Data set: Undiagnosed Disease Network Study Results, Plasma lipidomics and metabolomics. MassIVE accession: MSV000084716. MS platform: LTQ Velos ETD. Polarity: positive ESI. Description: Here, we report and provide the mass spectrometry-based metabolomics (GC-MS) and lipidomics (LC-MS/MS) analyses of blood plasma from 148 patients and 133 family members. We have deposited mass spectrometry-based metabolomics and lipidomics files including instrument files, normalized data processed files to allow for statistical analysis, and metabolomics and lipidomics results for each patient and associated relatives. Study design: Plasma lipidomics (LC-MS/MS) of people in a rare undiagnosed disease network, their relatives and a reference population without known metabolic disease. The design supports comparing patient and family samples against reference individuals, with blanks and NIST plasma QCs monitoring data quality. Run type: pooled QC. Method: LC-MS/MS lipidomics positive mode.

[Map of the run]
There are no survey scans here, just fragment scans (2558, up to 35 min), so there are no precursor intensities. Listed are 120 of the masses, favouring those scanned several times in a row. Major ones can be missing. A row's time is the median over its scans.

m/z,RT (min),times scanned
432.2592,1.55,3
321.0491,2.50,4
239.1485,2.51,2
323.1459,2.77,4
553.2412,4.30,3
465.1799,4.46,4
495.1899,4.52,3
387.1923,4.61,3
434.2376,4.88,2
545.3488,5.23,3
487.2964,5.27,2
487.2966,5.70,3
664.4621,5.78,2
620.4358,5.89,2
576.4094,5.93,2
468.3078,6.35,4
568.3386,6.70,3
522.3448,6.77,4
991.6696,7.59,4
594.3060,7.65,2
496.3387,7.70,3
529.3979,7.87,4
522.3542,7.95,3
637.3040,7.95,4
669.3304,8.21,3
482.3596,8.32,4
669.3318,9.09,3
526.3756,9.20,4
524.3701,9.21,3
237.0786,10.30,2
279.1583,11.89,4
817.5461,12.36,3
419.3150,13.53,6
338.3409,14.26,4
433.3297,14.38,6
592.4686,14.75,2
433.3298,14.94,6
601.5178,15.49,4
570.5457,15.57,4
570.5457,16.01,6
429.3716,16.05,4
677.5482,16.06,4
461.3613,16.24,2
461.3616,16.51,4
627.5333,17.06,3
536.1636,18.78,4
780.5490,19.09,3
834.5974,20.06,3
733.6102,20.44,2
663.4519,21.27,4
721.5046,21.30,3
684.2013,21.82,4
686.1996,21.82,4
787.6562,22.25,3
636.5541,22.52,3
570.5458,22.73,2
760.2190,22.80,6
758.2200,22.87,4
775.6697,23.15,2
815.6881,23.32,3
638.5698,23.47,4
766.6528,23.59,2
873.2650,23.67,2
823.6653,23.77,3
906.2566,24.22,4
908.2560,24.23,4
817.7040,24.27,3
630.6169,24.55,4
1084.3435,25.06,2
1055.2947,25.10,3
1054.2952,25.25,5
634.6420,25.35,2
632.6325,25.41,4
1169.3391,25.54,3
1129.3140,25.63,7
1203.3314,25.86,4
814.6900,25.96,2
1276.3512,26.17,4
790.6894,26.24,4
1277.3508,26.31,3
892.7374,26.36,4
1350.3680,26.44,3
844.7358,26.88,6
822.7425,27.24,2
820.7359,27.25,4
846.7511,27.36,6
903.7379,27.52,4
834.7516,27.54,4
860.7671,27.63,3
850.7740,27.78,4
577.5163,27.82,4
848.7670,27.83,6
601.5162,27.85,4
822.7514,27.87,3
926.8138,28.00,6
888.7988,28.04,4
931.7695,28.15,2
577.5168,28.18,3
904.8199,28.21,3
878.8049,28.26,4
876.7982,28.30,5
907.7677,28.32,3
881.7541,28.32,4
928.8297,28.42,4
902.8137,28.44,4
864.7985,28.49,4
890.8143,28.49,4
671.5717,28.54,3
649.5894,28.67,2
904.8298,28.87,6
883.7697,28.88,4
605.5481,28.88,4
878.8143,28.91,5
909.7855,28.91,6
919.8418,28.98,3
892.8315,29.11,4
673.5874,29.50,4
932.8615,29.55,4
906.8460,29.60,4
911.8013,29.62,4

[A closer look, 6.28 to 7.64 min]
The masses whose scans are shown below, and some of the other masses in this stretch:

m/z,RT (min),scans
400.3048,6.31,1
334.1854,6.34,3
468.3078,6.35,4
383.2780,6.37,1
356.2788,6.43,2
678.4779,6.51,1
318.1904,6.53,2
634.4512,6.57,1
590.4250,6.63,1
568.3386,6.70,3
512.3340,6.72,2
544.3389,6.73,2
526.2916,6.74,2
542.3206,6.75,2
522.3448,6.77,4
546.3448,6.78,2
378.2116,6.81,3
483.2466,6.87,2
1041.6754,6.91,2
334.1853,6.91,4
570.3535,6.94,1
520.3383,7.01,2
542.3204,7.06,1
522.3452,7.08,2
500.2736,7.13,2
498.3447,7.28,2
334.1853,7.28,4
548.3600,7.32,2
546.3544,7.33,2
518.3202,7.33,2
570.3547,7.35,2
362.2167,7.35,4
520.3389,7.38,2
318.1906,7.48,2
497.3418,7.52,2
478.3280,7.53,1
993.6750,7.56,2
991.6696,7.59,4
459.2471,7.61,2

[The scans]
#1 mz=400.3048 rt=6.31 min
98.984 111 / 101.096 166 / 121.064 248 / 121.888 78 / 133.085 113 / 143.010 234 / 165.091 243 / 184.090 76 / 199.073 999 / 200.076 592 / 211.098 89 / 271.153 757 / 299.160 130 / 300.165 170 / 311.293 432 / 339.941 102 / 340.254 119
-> Ion formula C22H42NO5+; adduct and structure open.

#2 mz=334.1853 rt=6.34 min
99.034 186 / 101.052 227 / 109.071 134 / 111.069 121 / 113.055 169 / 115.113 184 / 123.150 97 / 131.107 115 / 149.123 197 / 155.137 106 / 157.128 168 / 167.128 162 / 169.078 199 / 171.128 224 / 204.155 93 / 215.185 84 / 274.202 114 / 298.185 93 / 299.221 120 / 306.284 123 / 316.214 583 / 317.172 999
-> Ion formula C15H28NO7+; adduct and structure open. This scan alone may not settle the call. Much of the strong signal is not assigned to this ion.

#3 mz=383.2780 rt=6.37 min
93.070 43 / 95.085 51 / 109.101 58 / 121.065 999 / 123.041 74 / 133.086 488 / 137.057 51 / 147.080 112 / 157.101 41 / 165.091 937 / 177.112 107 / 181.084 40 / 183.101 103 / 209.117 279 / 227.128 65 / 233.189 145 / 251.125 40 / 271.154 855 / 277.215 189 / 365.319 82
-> Likely Triton X-45(n=4), CC(C)(C)CC(C)(C)c1ccc(OCCOCCOCCOCCO)cc1 (C22H38O5, [M+H]+). (p = 0.74). Likely class: Benzene and substituted derivatives.
Candidates for C22H38O5 [M+H]+, with the chance of each: Triton X-45(n=4), CC(C)(C)CC(C)(C)c1ccc(OCCOCCOCCOCCO)cc1 (0.74) | not listed (0.26)
Fragment ions: 93.070 = C7H9+ | 95.085 = C7H11+ | 109.101 = C8H13+ | 121.065 = C8H9O+ | 147.080 = C10H11O+ | 157.101 = C12H13+ | 165.091 = C10H13O2+ | 183.101 = C10H15O3+ | 209.117 = C12H17O3+ | 227.128 = C12H19O4+ | 233.189 = C16H25O+ (piece *CCOc1ccc(C(C)(C)CC(C)(C)C)cc1) | 271.154 = C14H23O5+ (piece *c1ccc(OCCOCCOCCOCCO)cc1) | 277.215 = C18H29O2+ (piece *CCOCCOc1ccc(C(C)(C)CC(C)(C)C)cc1)

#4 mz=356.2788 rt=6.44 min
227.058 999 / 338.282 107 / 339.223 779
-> Tentative composition C20H38NO4+. Much of the strong signal is not assigned to this ion.

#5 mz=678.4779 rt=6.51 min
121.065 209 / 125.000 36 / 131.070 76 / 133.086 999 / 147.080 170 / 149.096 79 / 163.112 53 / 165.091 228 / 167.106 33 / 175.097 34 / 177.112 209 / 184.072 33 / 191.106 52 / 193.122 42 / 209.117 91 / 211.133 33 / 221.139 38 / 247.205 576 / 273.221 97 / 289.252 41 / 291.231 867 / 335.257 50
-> [M+NH4]+ of C35H64O11; a weak lead is CCCCCCCCCc1ccc(OCCOCCOCCOCCOCCOCCOCCOCCOCCOCCO)cc1 or something close to it. (p = 0.53). Likely class: Phenol ethers.
Candidates for C35H64O11 [M+NH4]+, with the chance of each: CCCCCCCCCc1ccc(OCCOCCOCCOCCOCCOCCOCCOCCOCCOCCO)cc1 (0.34) | CC(C)CC(C)CC(C)c1ccc(OCCOCCOCCOCCOCCOCCOCCOCCOCCOCCO)cc1 (0.06) | CCC(C)CCC(CC)c1ccc(OCCOCCOCCOCCOCCOCCOCCOCCOCCOCCO)cc1 (0.06) | CCCCCCC(C)(C)c1ccc(OCCOCCOCCOCCOCCOCCOCCOCCOCCOCCO)cc1 (0.04) | CC(C)CCCCCCc1ccc(OCCOCCOCCOCCOCCOCCOCCOCCOCCOCCO)cc1 (0.03) | not listed (0.47)
Fragment ions: 121.065 = C8H9O+ | 131.070 = C6H11O3+ | 133.086 = C6H13O3+ | 147.080 = C10H11O+ | 149.096 = C10H13O+ | 163.112 = C11H15O+ | 165.091 = C10H13O2+ | 177.112 = C8H17O4+ | 191.106 = C12H15O2+ | 193.122 = C12H17O2+ | 209.117 = C12H17O3+ | 247.205 = C17H27O+ | 273.221 = C19H29O+ | 289.252 = C20H33O+ | 291.231 = C19H31O2+ | 335.257 = C21H35O3+

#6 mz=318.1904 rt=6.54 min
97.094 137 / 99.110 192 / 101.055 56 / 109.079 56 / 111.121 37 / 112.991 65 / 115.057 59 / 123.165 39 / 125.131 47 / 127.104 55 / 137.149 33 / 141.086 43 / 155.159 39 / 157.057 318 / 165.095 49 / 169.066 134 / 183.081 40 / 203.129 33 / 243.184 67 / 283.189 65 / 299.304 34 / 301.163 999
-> Ion formula C15H28NO6+; adduct and structure open. This scan alone may not settle the call.

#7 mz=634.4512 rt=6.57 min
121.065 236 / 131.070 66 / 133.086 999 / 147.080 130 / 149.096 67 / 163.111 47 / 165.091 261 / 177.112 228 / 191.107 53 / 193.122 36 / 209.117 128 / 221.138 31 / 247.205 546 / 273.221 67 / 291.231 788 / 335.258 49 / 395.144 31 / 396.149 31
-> [M+NH4]+ of C33H60O10; best candidate, uncertain: Nonoxynol-9, CCCCCCCCCc1ccc(OCCOCCOCCOCCOCCOCCOCCOCCOCCO)cc1. (p = 0.52). Likely class: Phenol ethers.
Candidates for C33H60O10 [M+NH4]+, with the chance of each: Nonoxynol-9, CCCCCCCCCc1ccc(OCCOCCOCCOCCOCCOCCOCCOCCOCCO)cc1 (0.52) | CCC(C)CCC(CC)c1ccc(OCCOCCOCCOCCOCCOCCOCCOCCOCCO)cc1 (0.07) | CCC(C)CC(C)(CC)c1ccc(OCCOCCOCCOCCOCCOCCOCCOCCOCCO)cc1 (0.06) | CCCCCCC(C)(C)c1ccc(OCCOCCOCCOCCOCCOCCOCCOCCOCCO)cc1 (0.05) | not listed (0.30)
Fragment ions: 121.065 = C8H9O+ | 131.070 = C6H11O3+ | 133.086 = C6H13O3+ | 147.080 = C10H11O+ | 149.096 = C10H13O+ | 163.111 = C11H15O+ | 165.091 = C10H13O2+ | 177.112 = C8H17O4+ | 191.107 = C12H15O2+ | 209.117 = C12H17O3+ | 247.205 = C17H27O+ | 273.221 = C19H29O+ | 291.231 = C19H31O2+ | 335.258 = C21H35O3+

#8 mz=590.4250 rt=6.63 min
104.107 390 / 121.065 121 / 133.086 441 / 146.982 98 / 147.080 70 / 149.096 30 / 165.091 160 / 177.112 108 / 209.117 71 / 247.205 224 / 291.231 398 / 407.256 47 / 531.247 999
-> Ion formula C31H60NO9+; adduct and structure open. (p = 0.98). Likely class: Phenol ethers.
Fragment ions: 121.065 = C8H9O+ | 147.080 = C10H11O+ | 165.091 = C10H13O2+ | 209.117 = C12H17O3+ | 247.205 = C17H27O+ | 291.231 = C19H31O2+

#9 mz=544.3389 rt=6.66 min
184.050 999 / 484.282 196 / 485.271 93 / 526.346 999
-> Ion formula C28H51NO7P+; adduct and structure open. (p = 0.98). Likely class: Glycerophospholipids. This scan alone may not settle the call.
Fragment ions: 484.282 = C25H43NO6P+ loss of C3H8O

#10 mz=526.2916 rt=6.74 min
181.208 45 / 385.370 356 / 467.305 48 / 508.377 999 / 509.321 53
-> Tentative composition C30H36N7O2+.

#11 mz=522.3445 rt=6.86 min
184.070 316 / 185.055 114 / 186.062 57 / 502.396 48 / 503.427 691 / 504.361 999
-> Tentative composition C26H51NO7P+. The selected precursor is its M+2 isotope peak.

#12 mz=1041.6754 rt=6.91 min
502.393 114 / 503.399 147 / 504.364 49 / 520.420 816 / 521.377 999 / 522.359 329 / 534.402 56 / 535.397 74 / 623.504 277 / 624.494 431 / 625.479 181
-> Tentative composition C52H101N2O14P2+. The selected precursor is its M+2 isotope peak.

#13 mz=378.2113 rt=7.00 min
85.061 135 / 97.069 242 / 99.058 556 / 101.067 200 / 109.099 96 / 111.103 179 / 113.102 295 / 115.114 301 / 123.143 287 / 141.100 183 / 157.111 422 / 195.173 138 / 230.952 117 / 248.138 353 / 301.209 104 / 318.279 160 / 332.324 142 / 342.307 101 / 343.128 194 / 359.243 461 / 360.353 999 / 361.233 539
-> Tentative composition C17H32NO8+. This scan alone may not settle the call. Much of the strong signal is not assigned to this ion.

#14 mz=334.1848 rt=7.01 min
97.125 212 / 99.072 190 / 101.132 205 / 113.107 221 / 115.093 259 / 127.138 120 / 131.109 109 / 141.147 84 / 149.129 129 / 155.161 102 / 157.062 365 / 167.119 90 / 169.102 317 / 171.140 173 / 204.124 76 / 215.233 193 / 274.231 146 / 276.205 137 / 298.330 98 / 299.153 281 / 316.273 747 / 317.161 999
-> Ion formula C15H28NO7+; adduct and structure open. This scan alone may not settle the call.

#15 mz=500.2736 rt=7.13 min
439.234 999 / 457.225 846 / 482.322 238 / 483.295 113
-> Ion formula C23H44NNaO7P+; adduct and structure open. This scan alone may not settle the call. Much of the strong signal is not assigned to this ion.

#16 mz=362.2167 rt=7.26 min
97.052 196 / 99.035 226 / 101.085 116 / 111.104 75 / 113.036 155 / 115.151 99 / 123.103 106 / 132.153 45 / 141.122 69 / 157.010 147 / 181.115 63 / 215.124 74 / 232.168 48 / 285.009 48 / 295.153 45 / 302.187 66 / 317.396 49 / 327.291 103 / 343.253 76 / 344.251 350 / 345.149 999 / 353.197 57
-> Ion formula C17H32NO7+; adduct and structure open. This scan alone may not settle the call. Much of the strong signal is not assigned to this ion.

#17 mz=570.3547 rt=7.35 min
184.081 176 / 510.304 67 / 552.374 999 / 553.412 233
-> Ion formula C30H53NO7P+; adduct and structure open. This scan alone may not settle the call. Much of the strong signal is not assigned to this ion.

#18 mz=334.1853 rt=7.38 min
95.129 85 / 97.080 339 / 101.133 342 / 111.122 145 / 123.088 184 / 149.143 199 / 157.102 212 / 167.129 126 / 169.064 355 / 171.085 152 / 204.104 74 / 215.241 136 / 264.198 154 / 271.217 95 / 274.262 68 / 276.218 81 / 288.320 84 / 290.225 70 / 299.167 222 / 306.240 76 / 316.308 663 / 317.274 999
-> Ion formula C15H28NO7+; adduct and structure open. This scan alone may not settle the call.

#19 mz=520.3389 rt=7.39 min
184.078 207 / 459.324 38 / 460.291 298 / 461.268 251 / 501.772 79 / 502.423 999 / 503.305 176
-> Ion formula C26H51NO7P+; adduct and structure open. This scan alone may not settle the call. Much of the strong signal is not assigned to this ion.

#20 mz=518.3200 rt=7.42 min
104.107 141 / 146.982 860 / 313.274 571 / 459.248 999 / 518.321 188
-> A weak lead: LPC 16:0, C24H50NO7P, [M+Na]+. (p = 0.64).
Fragment ions: 104.107 = C5H14NO+ | 146.982 = C2H5NaO4P+ | 313.274 = C19H37O3+ | 459.248 = C21H41NaO7P+ loss of C3H9N | 518.321 = precursor

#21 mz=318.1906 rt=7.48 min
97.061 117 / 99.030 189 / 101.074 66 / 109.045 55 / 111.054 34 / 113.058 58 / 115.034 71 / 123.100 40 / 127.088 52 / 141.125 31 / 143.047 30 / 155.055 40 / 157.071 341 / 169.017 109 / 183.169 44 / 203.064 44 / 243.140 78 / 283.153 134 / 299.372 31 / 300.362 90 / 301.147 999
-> Ion formula C15H28NO6+; adduct and structure open. This scan alone may not settle the call. Much of the strong signal is not assigned to this ion.

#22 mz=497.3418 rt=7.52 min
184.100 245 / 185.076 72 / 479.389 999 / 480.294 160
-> Ion formula C24H51NO7P+; adduct and structure open. The selected precursor is its M+1 isotope peak.

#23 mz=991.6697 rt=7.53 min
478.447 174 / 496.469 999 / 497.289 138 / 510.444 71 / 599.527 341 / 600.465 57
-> Ion formula C48H101N2O14P2+; adduct and structure open. This scan alone may not settle the call.

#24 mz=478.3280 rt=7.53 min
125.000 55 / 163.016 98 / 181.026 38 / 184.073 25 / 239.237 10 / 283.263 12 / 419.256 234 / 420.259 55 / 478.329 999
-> Probably LPC O-16:2, C24H48NO6P, as [M+H]+. (p = 0.74).
Fragment ions: 125.000 = C2H6O4P+ | 163.016 = C5H8O4P+ | 181.026 = C5H10O5P+ | 184.073 = C5H15NO4P+ | 239.237 = C16H31O+ | 283.263 = C18H35O2+ | 419.256 = C21H40O6P+ loss of C3H9N | 478.329 = precursor

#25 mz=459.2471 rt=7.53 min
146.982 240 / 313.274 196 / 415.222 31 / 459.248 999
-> [M+Na]+ of C21H41O7P; a weak lead is C=COP(=O)(O)OCC(O)COC(=O)CCCCCCCCCCCCCCC or something close to it. (p = 0.51). Likely class: Glycerophospholipids.
Candidates for C21H41O7P [M+Na]+, with the chance of each: C=COP(=O)(O)OCC(O)COC(=O)CCCCCCCCCCCCCCC (0.25) | CCCCCCCCCCCCCCCC(=O)OCC(O)COP1(=O)OCCO1 (in silico) (0.10) | not listed (0.65)
Fragment ions: 146.982 = C2H5NaO4P+ | 313.274 = C19H37O3+ | 415.222 = C19H37NaO6P+ loss of C2H4O | 459.248 = precursor

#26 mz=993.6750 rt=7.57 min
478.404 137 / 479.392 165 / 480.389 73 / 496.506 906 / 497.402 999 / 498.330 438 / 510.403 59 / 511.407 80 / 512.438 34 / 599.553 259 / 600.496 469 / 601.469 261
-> Tentative composition C48H101N2O14P2+. The selected precursor is its M+2 isotope peak. (p = 0.56)

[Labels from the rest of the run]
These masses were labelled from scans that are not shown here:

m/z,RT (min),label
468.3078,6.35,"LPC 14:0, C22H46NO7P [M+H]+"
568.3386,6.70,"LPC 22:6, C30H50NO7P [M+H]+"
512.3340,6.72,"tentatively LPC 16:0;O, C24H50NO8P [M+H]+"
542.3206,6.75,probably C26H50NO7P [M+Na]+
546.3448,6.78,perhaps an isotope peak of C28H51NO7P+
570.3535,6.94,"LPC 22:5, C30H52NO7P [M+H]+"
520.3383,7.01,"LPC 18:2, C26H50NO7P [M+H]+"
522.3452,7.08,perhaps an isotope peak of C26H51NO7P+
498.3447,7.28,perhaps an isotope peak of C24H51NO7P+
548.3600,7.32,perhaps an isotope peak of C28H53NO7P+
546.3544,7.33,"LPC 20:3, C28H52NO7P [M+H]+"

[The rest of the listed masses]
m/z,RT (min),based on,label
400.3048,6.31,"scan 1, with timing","probably [M+NH4]+ of the molecule that gives 383.2780 (likely Triton X-45(n=4)), usually a lab contaminant"
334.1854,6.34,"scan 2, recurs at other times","probably C15H28NO7+ (the spectrum may be mixed) (perhaps background, or a peak's tail)"
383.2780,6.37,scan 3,"likely Triton X-45(n=4), C22H38O5 [M+H]+, usually a lab contaminant"
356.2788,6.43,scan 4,"tentatively C20H38NO4+ (the spectrum may be mixed), in a PEG-type series, so probably a contaminant"
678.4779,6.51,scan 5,"tentatively CCCCCCCCCc1ccc(OCCOCCOCCOCCOCCOCCOCCOCCOCCOCCO)cc1 or an isomer, C35H64O11 [M+NH4]+, usually a lab contaminant"
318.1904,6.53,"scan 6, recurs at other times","probably C15H28NO6+ (perhaps background, or a peak's tail)"
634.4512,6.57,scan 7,"tentatively Nonoxynol-9, C33H60O10 [M+NH4]+, usually a lab contaminant"
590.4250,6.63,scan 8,C31H60NO9+
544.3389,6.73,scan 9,probably C28H51NO7P+
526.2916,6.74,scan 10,tentatively C30H36N7O2+
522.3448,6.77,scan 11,perhaps an isotope peak of C26H51NO7P+
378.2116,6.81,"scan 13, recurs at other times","tentatively C17H32NO8+ (the spectrum may be mixed) (perhaps background, or a peak's tail)"
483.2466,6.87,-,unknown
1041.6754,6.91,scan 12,perhaps an isotope peak of C52H101N2O14P2+
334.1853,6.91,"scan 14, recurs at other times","probably C15H28NO7+ (perhaps background, or a peak's tail)"
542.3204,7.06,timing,probably [M+Na]+ of the molecule that gives 520.3383 (LPC 18:2)
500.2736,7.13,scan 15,probably C23H44NNaO7P+ (the spectrum may be mixed)
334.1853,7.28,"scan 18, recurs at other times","probably C15H28NO7+ (perhaps background, or a peak's tail)"
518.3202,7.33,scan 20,"tentatively LPC 16:0, C24H50NO7P [M+Na]+"
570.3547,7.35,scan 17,probably C30H53NO7P+ (the spectrum may be mixed)
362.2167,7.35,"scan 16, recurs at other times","probably C17H32NO7+ (the spectrum may be mixed) (perhaps background, or a peak's tail)"
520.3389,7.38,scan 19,probably C26H51NO7P+ (the spectrum may be mixed)
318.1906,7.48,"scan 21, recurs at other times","probably C15H28NO6+ (the spectrum may be mixed) (perhaps background, or a peak's tail)"
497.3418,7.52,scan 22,perhaps an isotope peak of C24H51NO7P+
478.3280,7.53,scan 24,"likely LPC O-16:2, C24H48NO6P [M+H]+"
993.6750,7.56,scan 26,perhaps an isotope peak of C48H101N2O14P2+
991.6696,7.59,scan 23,probably C48H101N2O14P2+
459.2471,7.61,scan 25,"tentatively C=COP(=O)(O)OCC(O)COC(=O)CCCCCCCCCCCCCCC or an isomer, C21H41O7P [M+Na]+"

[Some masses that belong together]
- At 6.37 min, 2 masses probably come from one molecule, likely Triton X-45(n=4) (C22H38O5), usually a lab contaminant: 383.2780 [M+H]+ and 400.3048 [M+NH4]+.
- At 7.01 min, 2 masses probably come from one molecule, LPC 18:2 (C26H50NO7P): 520.3383 [M+H]+ and 542.3204 [M+Na]+.